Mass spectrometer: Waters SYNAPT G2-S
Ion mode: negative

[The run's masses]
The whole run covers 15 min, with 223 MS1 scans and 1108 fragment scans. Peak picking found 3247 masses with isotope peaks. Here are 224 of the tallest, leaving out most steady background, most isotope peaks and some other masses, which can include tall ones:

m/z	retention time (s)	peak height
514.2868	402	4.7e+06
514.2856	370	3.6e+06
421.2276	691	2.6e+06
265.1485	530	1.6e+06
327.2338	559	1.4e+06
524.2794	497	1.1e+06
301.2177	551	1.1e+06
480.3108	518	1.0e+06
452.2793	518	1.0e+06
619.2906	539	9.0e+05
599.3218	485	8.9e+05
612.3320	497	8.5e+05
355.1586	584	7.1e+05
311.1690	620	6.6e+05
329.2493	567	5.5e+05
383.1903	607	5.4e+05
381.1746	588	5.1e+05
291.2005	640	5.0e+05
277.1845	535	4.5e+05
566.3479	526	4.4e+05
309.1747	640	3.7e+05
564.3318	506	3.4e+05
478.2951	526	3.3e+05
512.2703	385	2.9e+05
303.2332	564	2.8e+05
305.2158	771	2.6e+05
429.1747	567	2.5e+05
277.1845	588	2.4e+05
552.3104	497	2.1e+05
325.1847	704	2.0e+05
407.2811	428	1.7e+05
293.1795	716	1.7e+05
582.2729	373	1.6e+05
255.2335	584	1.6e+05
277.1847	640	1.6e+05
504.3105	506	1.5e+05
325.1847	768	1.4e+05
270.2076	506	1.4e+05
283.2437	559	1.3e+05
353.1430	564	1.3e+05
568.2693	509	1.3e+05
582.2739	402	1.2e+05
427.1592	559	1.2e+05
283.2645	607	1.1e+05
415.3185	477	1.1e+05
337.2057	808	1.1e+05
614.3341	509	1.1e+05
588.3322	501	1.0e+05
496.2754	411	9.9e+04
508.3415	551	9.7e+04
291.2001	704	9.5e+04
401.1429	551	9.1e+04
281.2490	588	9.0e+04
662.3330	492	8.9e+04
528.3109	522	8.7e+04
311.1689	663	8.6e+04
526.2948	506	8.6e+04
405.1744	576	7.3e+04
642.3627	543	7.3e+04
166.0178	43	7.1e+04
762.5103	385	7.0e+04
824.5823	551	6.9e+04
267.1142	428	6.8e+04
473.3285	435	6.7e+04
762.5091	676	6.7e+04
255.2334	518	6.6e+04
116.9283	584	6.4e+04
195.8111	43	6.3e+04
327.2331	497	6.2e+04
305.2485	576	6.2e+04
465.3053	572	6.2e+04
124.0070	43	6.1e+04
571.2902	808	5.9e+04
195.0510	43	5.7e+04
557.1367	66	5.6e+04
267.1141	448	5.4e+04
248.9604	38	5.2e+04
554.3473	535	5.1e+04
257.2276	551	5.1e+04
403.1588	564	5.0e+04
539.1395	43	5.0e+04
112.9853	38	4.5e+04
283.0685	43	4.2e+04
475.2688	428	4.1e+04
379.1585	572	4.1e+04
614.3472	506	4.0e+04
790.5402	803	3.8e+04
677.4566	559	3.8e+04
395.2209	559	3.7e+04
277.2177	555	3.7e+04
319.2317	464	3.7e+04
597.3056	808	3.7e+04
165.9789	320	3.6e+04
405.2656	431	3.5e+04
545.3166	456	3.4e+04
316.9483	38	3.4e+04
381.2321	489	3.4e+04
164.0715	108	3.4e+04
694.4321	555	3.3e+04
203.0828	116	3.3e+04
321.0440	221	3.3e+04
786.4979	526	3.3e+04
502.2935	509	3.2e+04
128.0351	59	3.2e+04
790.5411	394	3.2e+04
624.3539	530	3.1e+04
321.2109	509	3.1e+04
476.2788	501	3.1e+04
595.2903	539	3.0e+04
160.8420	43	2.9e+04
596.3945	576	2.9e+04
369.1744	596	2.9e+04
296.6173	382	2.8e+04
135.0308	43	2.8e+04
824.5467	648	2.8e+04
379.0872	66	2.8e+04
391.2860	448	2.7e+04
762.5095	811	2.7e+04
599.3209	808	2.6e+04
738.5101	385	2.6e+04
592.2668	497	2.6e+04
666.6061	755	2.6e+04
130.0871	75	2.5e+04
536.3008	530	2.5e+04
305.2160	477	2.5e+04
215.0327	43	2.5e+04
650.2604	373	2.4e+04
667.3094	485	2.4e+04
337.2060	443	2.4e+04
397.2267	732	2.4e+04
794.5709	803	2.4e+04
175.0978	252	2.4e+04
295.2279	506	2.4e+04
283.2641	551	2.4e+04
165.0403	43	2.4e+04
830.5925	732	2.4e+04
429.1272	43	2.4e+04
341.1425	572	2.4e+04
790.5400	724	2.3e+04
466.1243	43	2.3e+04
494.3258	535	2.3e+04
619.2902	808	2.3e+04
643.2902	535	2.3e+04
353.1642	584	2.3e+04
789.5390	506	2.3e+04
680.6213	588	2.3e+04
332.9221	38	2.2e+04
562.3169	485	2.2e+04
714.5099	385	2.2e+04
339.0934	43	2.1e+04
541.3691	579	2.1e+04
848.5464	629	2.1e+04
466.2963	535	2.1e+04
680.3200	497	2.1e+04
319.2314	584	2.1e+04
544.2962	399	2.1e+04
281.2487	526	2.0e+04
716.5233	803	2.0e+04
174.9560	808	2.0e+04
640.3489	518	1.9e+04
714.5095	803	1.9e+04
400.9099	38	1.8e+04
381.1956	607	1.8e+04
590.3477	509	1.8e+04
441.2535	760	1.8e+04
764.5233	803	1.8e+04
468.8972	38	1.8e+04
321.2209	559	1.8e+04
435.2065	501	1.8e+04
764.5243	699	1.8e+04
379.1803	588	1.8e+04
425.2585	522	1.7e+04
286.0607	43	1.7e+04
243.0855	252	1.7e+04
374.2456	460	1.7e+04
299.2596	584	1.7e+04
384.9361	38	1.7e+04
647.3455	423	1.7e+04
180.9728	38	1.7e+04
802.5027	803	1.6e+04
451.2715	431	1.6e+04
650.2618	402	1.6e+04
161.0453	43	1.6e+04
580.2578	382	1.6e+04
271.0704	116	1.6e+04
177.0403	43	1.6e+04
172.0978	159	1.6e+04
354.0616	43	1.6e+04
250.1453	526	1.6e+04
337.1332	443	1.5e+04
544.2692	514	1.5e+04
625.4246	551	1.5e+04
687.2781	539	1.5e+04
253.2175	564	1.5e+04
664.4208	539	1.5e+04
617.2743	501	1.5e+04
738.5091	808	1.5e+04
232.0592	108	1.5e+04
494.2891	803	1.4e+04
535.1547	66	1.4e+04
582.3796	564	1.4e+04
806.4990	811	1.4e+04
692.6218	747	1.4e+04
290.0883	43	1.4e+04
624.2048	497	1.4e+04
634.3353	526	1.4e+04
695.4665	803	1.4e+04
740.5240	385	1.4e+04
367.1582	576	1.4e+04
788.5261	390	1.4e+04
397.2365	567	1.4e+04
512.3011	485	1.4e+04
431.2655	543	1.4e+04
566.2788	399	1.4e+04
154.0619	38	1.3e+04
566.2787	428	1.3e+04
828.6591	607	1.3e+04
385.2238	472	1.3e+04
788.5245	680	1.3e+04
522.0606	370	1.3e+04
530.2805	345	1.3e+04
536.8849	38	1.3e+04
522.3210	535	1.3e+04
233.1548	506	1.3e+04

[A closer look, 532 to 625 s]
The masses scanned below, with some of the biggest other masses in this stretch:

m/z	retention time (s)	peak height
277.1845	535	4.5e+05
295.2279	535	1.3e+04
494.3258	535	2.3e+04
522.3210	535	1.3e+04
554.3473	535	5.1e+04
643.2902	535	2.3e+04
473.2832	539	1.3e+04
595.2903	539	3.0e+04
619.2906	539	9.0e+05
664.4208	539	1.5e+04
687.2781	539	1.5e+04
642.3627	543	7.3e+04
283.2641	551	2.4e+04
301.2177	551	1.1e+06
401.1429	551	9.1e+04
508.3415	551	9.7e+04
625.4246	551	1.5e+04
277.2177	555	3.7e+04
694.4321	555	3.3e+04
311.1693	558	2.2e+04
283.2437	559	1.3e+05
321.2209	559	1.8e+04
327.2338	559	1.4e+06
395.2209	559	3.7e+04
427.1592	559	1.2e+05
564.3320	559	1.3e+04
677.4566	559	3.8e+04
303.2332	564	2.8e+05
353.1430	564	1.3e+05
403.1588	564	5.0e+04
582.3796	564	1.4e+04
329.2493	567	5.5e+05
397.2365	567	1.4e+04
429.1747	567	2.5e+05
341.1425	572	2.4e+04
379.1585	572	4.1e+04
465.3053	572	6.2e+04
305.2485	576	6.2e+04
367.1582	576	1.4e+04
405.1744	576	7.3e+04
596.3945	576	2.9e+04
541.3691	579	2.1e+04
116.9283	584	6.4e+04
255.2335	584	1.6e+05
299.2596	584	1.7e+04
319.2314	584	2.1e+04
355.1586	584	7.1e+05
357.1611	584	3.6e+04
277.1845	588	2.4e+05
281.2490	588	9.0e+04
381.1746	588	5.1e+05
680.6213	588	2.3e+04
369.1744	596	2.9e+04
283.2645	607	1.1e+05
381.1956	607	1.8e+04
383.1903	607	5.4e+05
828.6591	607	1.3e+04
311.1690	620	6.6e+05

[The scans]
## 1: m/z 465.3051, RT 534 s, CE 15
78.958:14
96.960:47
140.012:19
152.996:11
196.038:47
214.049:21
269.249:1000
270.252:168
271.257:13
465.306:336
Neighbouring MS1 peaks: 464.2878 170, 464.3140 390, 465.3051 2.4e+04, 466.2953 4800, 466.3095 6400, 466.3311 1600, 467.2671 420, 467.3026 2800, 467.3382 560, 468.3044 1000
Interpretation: [M-H]- of C27H46O4S; a weak lead is cholesterol sulfate, CC(C)CCCC(C)C1CCC2C3CC=C4CC(OS(=O)(=O)O)CCC4(C)C3CCC12C or something close to it. Estimated probability 0.65.
Fragment ions:
- m/z 465.306 C27H45O4S- precursor
- m/z 269.249 C17H33O2-
- m/z 96.960 HO4S-

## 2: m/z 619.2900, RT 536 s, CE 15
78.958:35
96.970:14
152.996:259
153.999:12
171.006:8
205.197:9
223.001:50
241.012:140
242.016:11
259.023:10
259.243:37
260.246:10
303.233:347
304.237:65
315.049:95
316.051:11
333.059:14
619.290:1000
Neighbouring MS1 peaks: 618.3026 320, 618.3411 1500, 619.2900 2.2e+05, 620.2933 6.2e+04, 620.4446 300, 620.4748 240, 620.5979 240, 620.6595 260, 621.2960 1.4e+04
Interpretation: LPI 20:4, C29H49O12P, [M-H]-; lysophosphatidylinositol by its class-specific fragments. Double-bond position and branching are not determined.
Fragment ions:
- m/z 619.290 C29H48O12P- precursor
- m/z 315.049 C9H16O10P-
- m/z 303.233 C20H31O2-
- m/z 259.243 C19H31-
- m/z 241.012 C6H10O8P-
- m/z 223.001 C6H8O7P-
- m/z 152.996 C3H6O5P-
- m/z 96.970 H2O4P-
- m/z 78.958 O3P-

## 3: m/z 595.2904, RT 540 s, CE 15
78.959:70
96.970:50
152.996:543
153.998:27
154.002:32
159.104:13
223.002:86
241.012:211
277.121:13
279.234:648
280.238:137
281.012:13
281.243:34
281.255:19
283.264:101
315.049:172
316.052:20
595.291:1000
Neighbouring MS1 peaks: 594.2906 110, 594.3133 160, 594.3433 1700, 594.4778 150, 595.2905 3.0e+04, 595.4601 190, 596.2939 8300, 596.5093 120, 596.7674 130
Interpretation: Fragments are those of a lysophosphatidylinositol. Mass fits LPI 18:2, C27H49O12P, as [M-H]-.
Fragment ions:
- m/z 595.291 C27H48O12P- precursor
- m/z 315.049 C9H16O10P-
- m/z 283.264 C18H35O2-
- m/z 279.234 C18H31O2-
- m/z 241.012 C6H10O8P-
- m/z 223.002 C6H8O7P-
- m/z 152.996 C3H6O5P-
- m/z 96.970 H2O4P-
- m/z 78.959 O3P-

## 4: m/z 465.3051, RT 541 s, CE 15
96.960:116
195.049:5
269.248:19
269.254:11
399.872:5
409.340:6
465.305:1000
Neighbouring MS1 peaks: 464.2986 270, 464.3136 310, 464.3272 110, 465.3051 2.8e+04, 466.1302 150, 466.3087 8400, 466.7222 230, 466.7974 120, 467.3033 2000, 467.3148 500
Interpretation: [M-H]- of C27H46O4S; a weak lead is cholesterol sulfate, CC(C)CCCC(C)C1CCC2C3CC=C4CC(OS(=O)(=O)O)CCC4(C)C3CCC12C or something close to it. Estimated probability 0.53. Likely class: Steroids and steroid derivatives.
Fragment ions:
- m/z 465.305 C27H45O4S- precursor
- m/z 269.248 C17H33O2-
- m/z 195.049 C10H11O2S-
- m/z 96.960 HO4S-
Possible structures for C27H46O4S [M-H]- (probability):
- cholesterol sulfate, CC(C)CCCC(C)C1CCC2C3CC=C4CC(OS(=O)(=O)O)CCC4(C)C3CCC12C: 0.46
- CC(CCC(C)(C)C)C1CCC2C3CC=C4CC(OS(=O)(=O)O)CCC4(C)C3CCC12C: 0.09
- CC(C)CCCC(C)C1CC2C3CC=C4CC(OS(=O)(=O)O)CCC4(C)C3CCC2(C)C1: 0.06
- CC(C)CCCC(C)C1CCC2C3CC=C4CCCC(OS(=O)(=O)O)C4(C)C3CCC12C: 0.06
- 5a-cholest-7-en-3b-ol sulfate, CC(C)CCCC(C)C1CCC2C3=CCC4CC(OS(=O)(=O)O)CCC4(C)C3CCC21C: 0.04
- other: 0.29

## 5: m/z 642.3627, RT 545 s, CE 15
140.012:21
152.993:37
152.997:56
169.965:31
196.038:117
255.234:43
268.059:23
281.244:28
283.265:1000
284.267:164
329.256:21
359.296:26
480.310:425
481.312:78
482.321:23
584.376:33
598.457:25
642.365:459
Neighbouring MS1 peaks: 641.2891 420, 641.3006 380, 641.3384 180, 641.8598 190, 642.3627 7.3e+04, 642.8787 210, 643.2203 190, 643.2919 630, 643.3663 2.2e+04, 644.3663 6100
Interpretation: Ion C29H57NO12P-, likely [M-H]- of C29H58NO12P; structure open. Estimated probability 0.93. Likely class: Glycerophospholipids.
Fragment ions:
- m/z 642.365 C29H57NO12P- precursor
- m/z 480.310 C23H47NO7P-
- m/z 283.265 C18H35O2-
- m/z 196.038 C5H11NO5P-
Possible structures for C29H58NO12P [M-H]- (probability):
- CCCCCCCCCCCCCCCCCC(=O)OCC(O)COP(=O)(O)OCCNCC1(O)OCC(O)C(O)C1O: 0.35
- CCCCCCCCCCCCCCCCCC(=O)OC(CO)COP(=O)(O)OCCNCC1(O)OCC(O)C(O)C1O: 0.15
- CCCCCCCCCCCCCCCCCC(=O)OC(COC1OC(CO)C(O)C(O)C1O)COP(=O)(O)OCCN (in silico): 0.03
- other: 0.47

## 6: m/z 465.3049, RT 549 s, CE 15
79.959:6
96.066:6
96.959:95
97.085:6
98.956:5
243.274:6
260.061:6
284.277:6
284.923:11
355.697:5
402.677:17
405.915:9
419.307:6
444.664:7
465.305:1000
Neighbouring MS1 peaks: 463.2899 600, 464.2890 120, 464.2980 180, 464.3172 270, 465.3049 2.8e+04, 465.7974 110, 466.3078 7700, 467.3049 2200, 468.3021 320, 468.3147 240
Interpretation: Composition C27H45O4S-; not identified further. A better scan would help confirm this.

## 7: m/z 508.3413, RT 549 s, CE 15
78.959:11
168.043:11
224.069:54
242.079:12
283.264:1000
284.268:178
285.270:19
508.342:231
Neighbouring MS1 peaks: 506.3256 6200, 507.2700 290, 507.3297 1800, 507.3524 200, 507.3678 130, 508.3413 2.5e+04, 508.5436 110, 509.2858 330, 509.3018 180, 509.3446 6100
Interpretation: Ion C25H51NO7P-, likely [M-H]- of C25H52NO7P; structure open. Estimated probability 0.97. Likely class: Glycerophospholipids.
Fragment ions:
- m/z 508.342 C25H51NO7P- precursor
- m/z 283.264 C18H35O2-
- m/z 224.069 C7H15NO5P-
Possible structures for C25H52NO7P [M-H]- (probability):
- CCCCCCCCCCCCCCCCCC(=O)OCC(O)COP(=O)(O)OCCN(C)C: 0.47
- other: 0.53

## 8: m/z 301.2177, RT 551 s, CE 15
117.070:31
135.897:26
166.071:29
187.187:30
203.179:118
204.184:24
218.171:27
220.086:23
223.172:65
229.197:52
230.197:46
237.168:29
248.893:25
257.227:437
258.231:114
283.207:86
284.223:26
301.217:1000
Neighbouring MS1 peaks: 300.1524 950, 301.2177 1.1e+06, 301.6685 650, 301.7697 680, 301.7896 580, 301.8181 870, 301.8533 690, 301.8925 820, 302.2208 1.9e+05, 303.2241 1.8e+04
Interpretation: Tentatively the lipid FA 20:5 (C20H30O2, [M-H]-). Estimated probability 0.59.
Fragment ions:
- m/z 301.217 C20H29O2- precursor
- m/z 283.207 C20H27O- loss of H2O
- m/z 257.227 C19H29- loss of CO2
- m/z 229.197 C17H25- loss of C3H4O2

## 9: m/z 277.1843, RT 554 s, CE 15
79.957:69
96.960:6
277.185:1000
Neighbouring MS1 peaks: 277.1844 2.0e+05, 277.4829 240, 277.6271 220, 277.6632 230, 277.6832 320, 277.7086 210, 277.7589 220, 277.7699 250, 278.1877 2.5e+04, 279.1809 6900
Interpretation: Ion C14H29O3S-, likely [M-H]- of C14H30O3S; structure open. Estimated probability 0.92. Likely class: Organic sulfonic acids and derivatives. A better scan would help confirm this.
Possible structures for C14H30O3S [M-H]- (probability):
- tetradecane-1-sulfonic acid, CCCCCCCCCCCCCCS(=O)(=O)O: 0.42
- tetradecane-6-sulfonic acid, CCCCCCCCC(CCCCC)S(=O)(=O)O: 0.03
- tetradecane-5-sulfonic acid, CCCCCCCCCC(CCCC)S(=O)(=O)O: 0.03
- other: 0.52

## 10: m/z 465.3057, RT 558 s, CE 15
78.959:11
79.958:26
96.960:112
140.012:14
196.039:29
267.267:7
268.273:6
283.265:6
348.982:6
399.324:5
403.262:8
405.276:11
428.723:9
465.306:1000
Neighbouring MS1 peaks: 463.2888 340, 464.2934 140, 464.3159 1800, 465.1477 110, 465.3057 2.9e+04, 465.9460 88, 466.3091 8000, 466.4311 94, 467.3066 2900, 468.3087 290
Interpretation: [M-H]- of C27H46O4S; a weak lead is cholesterol sulfate, CC(C)CCCC(C)C1CCC2C3CC=C4CC(OS(=O)(=O)O)CCC4(C)C3CCC12C or something close to it. Estimated probability 0.54. Likely class: Steroids and steroid derivatives. A better scan would help confirm this.
Fragment ions:
- m/z 465.306 C27H45O4S- precursor
- m/z 283.265 C18H35O2-
- m/z 140.012 C6H4O4-•
- m/z 96.960 HO4S-
Possible structures for C27H46O4S [M-H]- (probability):
- cholesterol sulfate, CC(C)CCCC(C)C1CCC2C3CC=C4CC(OS(=O)(=O)O)CCC4(C)C3CCC12C: 0.29
- CC(C)CCCC(C)C1CCC2C3CC=C4C(OS(=O)(=O)O)CCCC4(C)C3CCC12C: 0.13
- CC(CCC(C)(C)C)C1CCC2C3CC=C4CC(OS(=O)(=O)O)CCC4(C)C3CCC12C: 0.09
- CC(C)CCCC(C)C1CCC2C3CC=C4CCCC(OS(=O)(=O)O)C4(C)C3CCC12C: 0.09
- CC(C)CCCC(C)C1CC2C3CC=C4CC(OS(=O)(=O)O)CCC4(C)C3CCC2(C)C1: 0.09
- other: 0.31

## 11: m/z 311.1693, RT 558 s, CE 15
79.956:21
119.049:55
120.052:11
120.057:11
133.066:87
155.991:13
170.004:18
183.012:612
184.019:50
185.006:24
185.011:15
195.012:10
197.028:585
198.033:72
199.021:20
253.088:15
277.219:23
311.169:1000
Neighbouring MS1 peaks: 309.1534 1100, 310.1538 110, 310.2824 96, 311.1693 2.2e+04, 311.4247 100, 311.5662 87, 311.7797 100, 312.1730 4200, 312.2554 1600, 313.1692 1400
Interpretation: Ion C17H27O3S-, likely [M-H]- of C17H28O3S; structure open. A better scan would help confirm this. Estimated probability 0.88.
Fragment ions:
- m/z 311.169 C17H27O3S- precursor
- m/z 197.028 C9H9O3S-
- m/z 183.012 C8H7O3S-
- m/z 133.066 C9H9O-
- m/z 119.049 C8H7O-

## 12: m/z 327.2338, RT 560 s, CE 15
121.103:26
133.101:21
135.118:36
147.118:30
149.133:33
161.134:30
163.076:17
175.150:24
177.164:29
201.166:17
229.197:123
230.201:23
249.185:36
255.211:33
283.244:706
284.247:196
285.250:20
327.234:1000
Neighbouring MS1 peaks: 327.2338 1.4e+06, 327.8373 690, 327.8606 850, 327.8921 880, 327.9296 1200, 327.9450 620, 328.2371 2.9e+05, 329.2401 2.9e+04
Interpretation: Lipid FA 22:6 (C22H32O2, [M-H]-); chains and positions are not fixed. Estimated probability 0.92.
Fragment ions:
- m/z 327.234 C22H31O2- precursor
- m/z 283.244 C21H31- loss of CO2
- m/z 255.211 C19H27- loss of C3H4O2
- m/z 249.185 C16H25O2- loss of C6H6
- m/z 229.197 C17H25- loss of C5H6O2
- m/z 177.164 C13H21-
- m/z 161.134 C12H17-
- m/z 147.118 C11H15-
- m/z 135.118 C10H15-

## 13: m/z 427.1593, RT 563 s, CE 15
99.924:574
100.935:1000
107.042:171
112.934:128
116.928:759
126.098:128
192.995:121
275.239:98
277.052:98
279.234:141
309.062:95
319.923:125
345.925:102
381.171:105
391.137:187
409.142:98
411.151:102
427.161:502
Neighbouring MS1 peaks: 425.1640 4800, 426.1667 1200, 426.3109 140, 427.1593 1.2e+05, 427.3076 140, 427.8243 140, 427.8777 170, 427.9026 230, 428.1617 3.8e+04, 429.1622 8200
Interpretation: Mass differences fit 2 H2O to 391.137. No confident formula. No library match.

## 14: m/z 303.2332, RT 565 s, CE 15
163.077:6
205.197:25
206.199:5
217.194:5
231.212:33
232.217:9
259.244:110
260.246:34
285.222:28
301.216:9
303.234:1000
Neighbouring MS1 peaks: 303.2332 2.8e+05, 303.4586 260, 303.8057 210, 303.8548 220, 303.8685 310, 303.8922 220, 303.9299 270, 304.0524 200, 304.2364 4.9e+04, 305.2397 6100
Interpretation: Ion C20H31O2-, likely [M-H]- of C20H32O2; structure open. Estimated probability 0.93. Likely class: Fatty Acyls.
Fragment ions:
- m/z 303.234 C20H31O2- precursor
- m/z 285.222 C20H29O- loss of H2O
- m/z 259.244 C19H31- loss of CO2
- m/z 231.212 C17H27- loss of C3H4O2
- m/z 205.197 C15H25- loss of C5H6O2
- m/z 163.077 C10H11O2-

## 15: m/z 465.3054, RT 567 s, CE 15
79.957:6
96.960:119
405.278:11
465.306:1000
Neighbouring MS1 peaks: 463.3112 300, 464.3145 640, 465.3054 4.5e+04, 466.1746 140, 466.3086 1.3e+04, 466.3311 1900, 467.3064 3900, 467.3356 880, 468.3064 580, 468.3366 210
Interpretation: [M-H]- of C27H46O4S; a weak lead is cholesterol sulfate, CC(C)CCCC(C)C1CCC2C3CC=C4CC(OS(=O)(=O)O)CCC4(C)C3CCC12C or something close to it. Estimated probability 0.57. Likely class: Steroids and steroid derivatives.
Fragment ions:
- m/z 465.306 C27H45O4S- precursor
- m/z 96.960 HO4S-
Possible structures for C27H46O4S [M-H]- (probability):
- cholesterol sulfate, CC(C)CCCC(C)C1CCC2C3CC=C4CC(OS(=O)(=O)O)CCC4(C)C3CCC12C: 0.32
- CC(C)CCCC(C)C1CCC2C3CC=C4C(OS(=O)(=O)O)CCCC4(C)C3CCC12C: 0.14
- CC(CCC(C)(C)C)C1CCC2C3CC=C4CC(OS(=O)(=O)O)CCC4(C)C3CCC12C: 0.10
- CC(C)CCCC(C)C1CCC2C3CC=C4CCCC(OS(=O)(=O)O)C4(C)C3CCC12C: 0.10
- CC(C)CCCC(C)C1CC2C3CC=C4CC(OS(=O)(=O)O)CCC4(C)C3CCC2(C)C1: 0.10
- other: 0.24

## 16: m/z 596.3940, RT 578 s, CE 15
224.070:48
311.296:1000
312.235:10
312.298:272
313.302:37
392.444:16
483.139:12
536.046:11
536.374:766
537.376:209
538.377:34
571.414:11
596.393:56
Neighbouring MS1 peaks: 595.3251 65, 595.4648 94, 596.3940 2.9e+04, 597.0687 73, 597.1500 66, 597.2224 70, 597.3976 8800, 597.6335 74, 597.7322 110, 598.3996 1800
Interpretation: [M+HCOO]- of LPC 20:0, C28H58NO7P (rule-based lipid annotation).
Fragment ions:
- m/z 596.393 C29H59NO9P- precursor
- m/z 536.374 C27H55NO7P- loss of C2H4O2
- m/z 311.296 C20H39O2-
- m/z 224.070 C7H15NO5P-

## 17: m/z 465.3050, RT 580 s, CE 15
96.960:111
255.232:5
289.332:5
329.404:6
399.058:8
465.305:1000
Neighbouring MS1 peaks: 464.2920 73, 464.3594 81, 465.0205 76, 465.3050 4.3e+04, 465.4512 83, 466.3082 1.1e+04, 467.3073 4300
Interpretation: Ion C27H45O4S-, likely [M-H]- of C27H46O4S; structure open. Estimated probability 0.89. Likely class: Steroids and steroid derivatives.
Fragment ions:
- m/z 465.305 C27H45O4S- precursor
- m/z 255.232 C16H31O2-
- m/z 96.960 HO4S-
Possible structures for C27H46O4S [M-H]- (probability):
- cholesterol sulfate, CC(C)CCCC(C)C1CCC2C3CC=C4CC(OS(=O)(=O)O)CCC4(C)C3CCC12C: 0.32
- CC(CCC(C)(C)C)C1CCC2C3CC=C4CC(OS(=O)(=O)O)CCC4(C)C3CCC12C: 0.12
- CC(C)CCCC(C)C1CC2C3CC=C4CC(OS(=O)(=O)O)CCC4(C)C3CCC2(C)C1: 0.08
- CC(C)CCCC(C)C1CCC2C3CC=C4CCCC(OS(=O)(=O)O)C4(C)C3CCC12C: 0.07
- CC(C)CCCC(C)C1CCC2C3CC=C4C(OS(=O)(=O)O)CCCC4(C)C3CCC12C: 0.05
- other: 0.36

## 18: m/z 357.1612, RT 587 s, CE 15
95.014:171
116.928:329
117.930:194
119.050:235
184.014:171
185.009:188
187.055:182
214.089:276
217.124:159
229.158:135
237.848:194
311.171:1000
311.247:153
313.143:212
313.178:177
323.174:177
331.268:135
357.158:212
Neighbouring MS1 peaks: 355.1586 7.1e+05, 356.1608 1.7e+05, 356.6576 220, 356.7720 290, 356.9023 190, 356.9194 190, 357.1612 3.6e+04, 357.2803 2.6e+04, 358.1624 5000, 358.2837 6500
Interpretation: No confident formula. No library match.

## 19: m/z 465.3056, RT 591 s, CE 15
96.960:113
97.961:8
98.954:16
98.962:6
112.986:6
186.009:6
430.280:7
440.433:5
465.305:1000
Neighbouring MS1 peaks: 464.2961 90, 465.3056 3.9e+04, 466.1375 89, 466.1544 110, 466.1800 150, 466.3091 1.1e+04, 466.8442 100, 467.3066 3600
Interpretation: Ion C27H45O4S-, likely [M-H]- of C27H46O4S; structure open. Estimated probability 0.83. Likely class: Steroids and steroid derivatives. A better scan would help confirm this.
Fragment ions:
- m/z 465.305 C27H45O4S- precursor
- m/z 96.960 HO4S-
Possible structures for C27H46O4S [M-H]- (probability):
- cholesterol sulfate, CC(C)CCCC(C)C1CCC2C3CC=C4CC(OS(=O)(=O)O)CCC4(C)C3CCC12C: 0.29
- CC(CCC(C)(C)C)C1CCC2C3CC=C4CC(OS(=O)(=O)O)CCC4(C)C3CCC12C: 0.11
- CC(C)CCCC(C)C1CC2C3CC=C4CC(OS(=O)(=O)O)CCC4(C)C3CCC2(C)C1: 0.07
- CC(C)CCCC(C)C1CCC2C3CC=C4CCCC(OS(=O)(=O)O)C4(C)C3CCC12C: 0.06
- CC(C)CCCC(C)C1CCC2C3CC=C4C(OS(=O)(=O)O)CCCC4(C)C3CCC12C: 0.05
- other: 0.42

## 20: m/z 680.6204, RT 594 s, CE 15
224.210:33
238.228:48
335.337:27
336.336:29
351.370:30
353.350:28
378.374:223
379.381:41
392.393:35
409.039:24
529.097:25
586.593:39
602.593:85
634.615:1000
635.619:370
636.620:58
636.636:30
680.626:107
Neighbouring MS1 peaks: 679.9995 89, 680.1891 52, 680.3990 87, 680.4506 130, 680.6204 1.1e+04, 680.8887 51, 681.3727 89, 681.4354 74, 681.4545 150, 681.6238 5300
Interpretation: Composition C42H82NO5-; not identified further. A better scan would help confirm this. Estimated probability 0.94.
Fragment ions:
- m/z 680.626 C42H82NO5- precursor
- m/z 634.615 C41H80NO3- loss of CH2O2
- m/z 378.374 C25H48NO-

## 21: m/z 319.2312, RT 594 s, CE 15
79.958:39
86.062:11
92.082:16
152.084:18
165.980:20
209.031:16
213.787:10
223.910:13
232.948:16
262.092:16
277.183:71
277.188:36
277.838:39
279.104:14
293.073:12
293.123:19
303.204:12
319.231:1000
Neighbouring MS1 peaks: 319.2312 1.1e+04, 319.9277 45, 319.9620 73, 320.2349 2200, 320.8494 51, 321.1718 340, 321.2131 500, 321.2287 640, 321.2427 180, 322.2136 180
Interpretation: Mass differences fit C3H6 to 277.183. No confident formula. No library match.

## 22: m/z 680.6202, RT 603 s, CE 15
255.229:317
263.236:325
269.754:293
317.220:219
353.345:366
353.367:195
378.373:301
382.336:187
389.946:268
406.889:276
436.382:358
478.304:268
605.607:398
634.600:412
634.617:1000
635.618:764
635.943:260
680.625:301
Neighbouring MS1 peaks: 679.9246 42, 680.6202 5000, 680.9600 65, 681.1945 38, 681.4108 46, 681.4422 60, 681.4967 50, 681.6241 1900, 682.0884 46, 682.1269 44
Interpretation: Composition C42H82NO5-; not identified further. A better scan would help confirm this.

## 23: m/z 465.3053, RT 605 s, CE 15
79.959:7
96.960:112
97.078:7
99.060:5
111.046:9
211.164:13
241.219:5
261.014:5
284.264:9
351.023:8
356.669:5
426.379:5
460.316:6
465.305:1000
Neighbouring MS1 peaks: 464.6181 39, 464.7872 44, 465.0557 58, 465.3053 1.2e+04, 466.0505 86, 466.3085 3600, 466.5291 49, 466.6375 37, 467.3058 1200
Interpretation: [M-H]- of C27H46O4S; a weak lead is cholesterol sulfate, CC(C)CCCC(C)C1CCC2C3CC=C4CC(OS(=O)(=O)O)CCC4(C)C3CCC12C or something close to it. Estimated probability 0.58. Likely class: Steroids and steroid derivatives.
Fragment ions:
- m/z 465.305 C27H45O4S- precursor
- m/z 96.960 HO4S-
Possible structures for C27H46O4S [M-H]- (probability):
- cholesterol sulfate, CC(C)CCCC(C)C1CCC2C3CC=C4CC(OS(=O)(=O)O)CCC4(C)C3CCC12C: 0.14
- CC(CCC(C)(C)C)C1CCC2C3CC=C4CC(OS(=O)(=O)O)CCC4(C)C3CCC12C: 0.09
- CC(C)CCCC(C)C1CCC2C3CC=C4C(OS(=O)(=O)O)CCCC4(C)C3CCC12C: 0.06
- CC(C)CCCC(C)C1CC2C3CC=C4CC(OS(=O)(=O)O)CCC4(C)C3CCC2(C)C1: 0.05
- other: 0.66

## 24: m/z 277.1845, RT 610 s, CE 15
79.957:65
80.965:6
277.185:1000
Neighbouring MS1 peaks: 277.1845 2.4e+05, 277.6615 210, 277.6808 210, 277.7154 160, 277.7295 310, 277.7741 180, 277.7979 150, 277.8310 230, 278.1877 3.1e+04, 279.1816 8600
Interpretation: Ion C14H29O3S-, likely [M-H]- of C14H30O3S; structure open. Estimated probability 0.98. Likely class: Organic sulfonic acids and derivatives.
Fragment ions:
- m/z 277.185 C14H29O3S- precursor
- m/z 80.965 HO3S-
Possible structures for C14H30O3S [M-H]- (probability):
- tetradecane-1-sulfonic acid, CCCCCCCCCCCCCCS(=O)(=O)O: 0.28
- tetradecane-6-sulfonic acid, CCCCCCCCC(CCCCC)S(=O)(=O)O: 0.03
- tetradecane-5-sulfonic acid, CCCCCCCCCC(CCCC)S(=O)(=O)O: 0.03
- other: 0.66

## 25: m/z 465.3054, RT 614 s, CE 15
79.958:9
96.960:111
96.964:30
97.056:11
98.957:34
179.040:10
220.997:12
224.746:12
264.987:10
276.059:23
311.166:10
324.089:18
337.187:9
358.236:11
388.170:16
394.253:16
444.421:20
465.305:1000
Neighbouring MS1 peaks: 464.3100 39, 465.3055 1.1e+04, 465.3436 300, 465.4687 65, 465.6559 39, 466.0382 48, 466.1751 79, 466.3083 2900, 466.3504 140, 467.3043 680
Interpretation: [M-H]- of C27H46O4S; a weak lead is cholesterol sulfate, CC(C)CCCC(C)C1CCC2C3CC=C4CC(OS(=O)(=O)O)CCC4(C)C3CCC12C or something close to it.

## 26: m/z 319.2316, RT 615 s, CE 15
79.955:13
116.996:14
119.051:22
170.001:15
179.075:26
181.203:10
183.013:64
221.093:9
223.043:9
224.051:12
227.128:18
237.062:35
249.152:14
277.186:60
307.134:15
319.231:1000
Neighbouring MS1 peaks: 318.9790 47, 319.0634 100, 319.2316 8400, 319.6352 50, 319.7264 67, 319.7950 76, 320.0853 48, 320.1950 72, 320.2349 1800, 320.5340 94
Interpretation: Tentative composition C17H35O3S-. This ion alone may not settle the call.

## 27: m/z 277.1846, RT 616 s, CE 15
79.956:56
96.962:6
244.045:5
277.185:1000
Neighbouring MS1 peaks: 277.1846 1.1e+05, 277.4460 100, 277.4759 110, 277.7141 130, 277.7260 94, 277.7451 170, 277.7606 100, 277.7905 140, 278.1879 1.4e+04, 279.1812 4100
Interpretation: Ion C14H29O3S-, likely [M-H]- of C14H30O3S; structure open. Estimated probability 0.92. Likely class: Organic sulfonic acids and derivatives. A better scan would help confirm this.
Possible structures for C14H30O3S [M-H]- (probability):
- tetradecane-1-sulfonic acid, CCCCCCCCCCCCCCS(=O)(=O)O: 0.42
- tetradecane-6-sulfonic acid, CCCCCCCCC(CCCCC)S(=O)(=O)O: 0.03
- tetradecane-5-sulfonic acid, CCCCCCCCCC(CCCC)S(=O)(=O)O: 0.03
- other: 0.52

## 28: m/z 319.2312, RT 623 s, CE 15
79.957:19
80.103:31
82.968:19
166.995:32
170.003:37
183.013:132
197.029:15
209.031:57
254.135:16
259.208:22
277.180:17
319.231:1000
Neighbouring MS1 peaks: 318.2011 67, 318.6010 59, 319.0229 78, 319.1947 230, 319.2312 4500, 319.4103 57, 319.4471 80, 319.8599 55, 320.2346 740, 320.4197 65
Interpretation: Tentative composition C17H35O3S-. This ion alone may not settle the call.

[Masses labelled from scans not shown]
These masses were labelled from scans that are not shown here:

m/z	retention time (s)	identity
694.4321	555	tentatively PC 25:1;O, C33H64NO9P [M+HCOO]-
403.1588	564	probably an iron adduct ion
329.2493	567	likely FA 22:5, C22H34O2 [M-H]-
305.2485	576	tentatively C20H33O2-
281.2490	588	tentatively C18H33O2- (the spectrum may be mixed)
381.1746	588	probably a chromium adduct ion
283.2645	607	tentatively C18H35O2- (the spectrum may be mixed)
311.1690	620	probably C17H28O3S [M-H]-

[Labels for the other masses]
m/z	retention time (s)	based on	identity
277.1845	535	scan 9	probably C14H30O3S [M-H]-
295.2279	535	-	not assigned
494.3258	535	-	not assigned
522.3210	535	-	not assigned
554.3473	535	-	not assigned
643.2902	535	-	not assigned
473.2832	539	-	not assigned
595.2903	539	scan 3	LPI 18:2, C27H49O12P [M-H]-
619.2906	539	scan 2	LPI 20:4, C29H49O12P [M-H]-
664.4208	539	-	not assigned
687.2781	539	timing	probably [M-H+HCOONa]- of the molecule that gives 619.2906 (LPI 20:4)
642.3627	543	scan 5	probably C29H58NO12P [M-H]-
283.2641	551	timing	probably an in-source fragment of the molecule that gives 508.3415 (C25H52NO7P)
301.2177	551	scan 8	tentatively FA 20:5, C20H30O2 [M-H]-
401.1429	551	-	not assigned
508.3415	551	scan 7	probably C25H52NO7P [M-H]-
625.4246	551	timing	probably [2M+Na-2H]- of the molecule that gives 301.2177 (tentatively FA 20:5)
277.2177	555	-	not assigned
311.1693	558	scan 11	probably C17H28O3S [M-H]-
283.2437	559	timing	probably an in-source fragment of the molecule that gives 327.2338 (FA 22:6)
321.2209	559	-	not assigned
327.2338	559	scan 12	FA 22:6, C22H32O2 [M-H]-
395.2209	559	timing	probably [M-H+HCOONa]- of the molecule that gives 327.2338 (FA 22:6)
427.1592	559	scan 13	not assigned
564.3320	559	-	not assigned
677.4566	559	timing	probably [2M+Na-2H]- of the molecule that gives 327.2338 (FA 22:6)
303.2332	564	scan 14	probably C20H32O2 [M-H]-
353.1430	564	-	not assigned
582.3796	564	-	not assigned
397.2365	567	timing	probably [M-H+HCOONa]- of the molecule that gives 329.2493 (likely FA 22:5)
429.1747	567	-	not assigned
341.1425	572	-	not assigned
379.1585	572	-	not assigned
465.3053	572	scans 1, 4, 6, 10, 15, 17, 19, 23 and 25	tentatively cholesterol sulfate or an isomer, C27H46O4S [M-H]-
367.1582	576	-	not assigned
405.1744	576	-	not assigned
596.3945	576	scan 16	LPC 20:0, C28H58NO7P [M+HCOO]-
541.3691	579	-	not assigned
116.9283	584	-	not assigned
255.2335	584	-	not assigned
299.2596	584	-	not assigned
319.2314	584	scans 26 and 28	tentatively C17H35O3S-
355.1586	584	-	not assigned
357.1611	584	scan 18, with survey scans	probably an isotope peak of 355.1586
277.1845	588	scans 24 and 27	probably C14H30O3S [M-H]-
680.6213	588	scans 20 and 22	probably C42H82NO5-
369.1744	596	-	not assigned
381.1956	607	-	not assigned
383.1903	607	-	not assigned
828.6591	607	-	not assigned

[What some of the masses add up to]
- At 539 s, 2 masses probably come from one molecule, LPI 20:4 (C29H49O12P): 619.2906 [M-H]- and 687.2781 [M-H+HCOONa]-.
- At 551 s, 2 masses probably come from one molecule, tentatively FA 20:5 (C20H30O2): 301.2177 [M-H]- and 625.4246 [2M+Na-2H]-.
- At 551 s, 2 masses probably come from one molecule, C25H52NO7P: 508.3415 [M-H]- and 283.2641 fragment.
- At 559 s, 4 masses probably come from one molecule, FA 22:6 (C22H32O2): 327.2338 [M-H]-, 395.2209 [M-H+HCOONa]-, 677.4566 [2M+Na-2H]- and 283.2437 fragment.
- At 567 s, 2 masses probably come from one molecule, likely FA 22:5 (C22H34O2): 329.2493 [M-H]- and 397.2365 [M-H+HCOONa]-.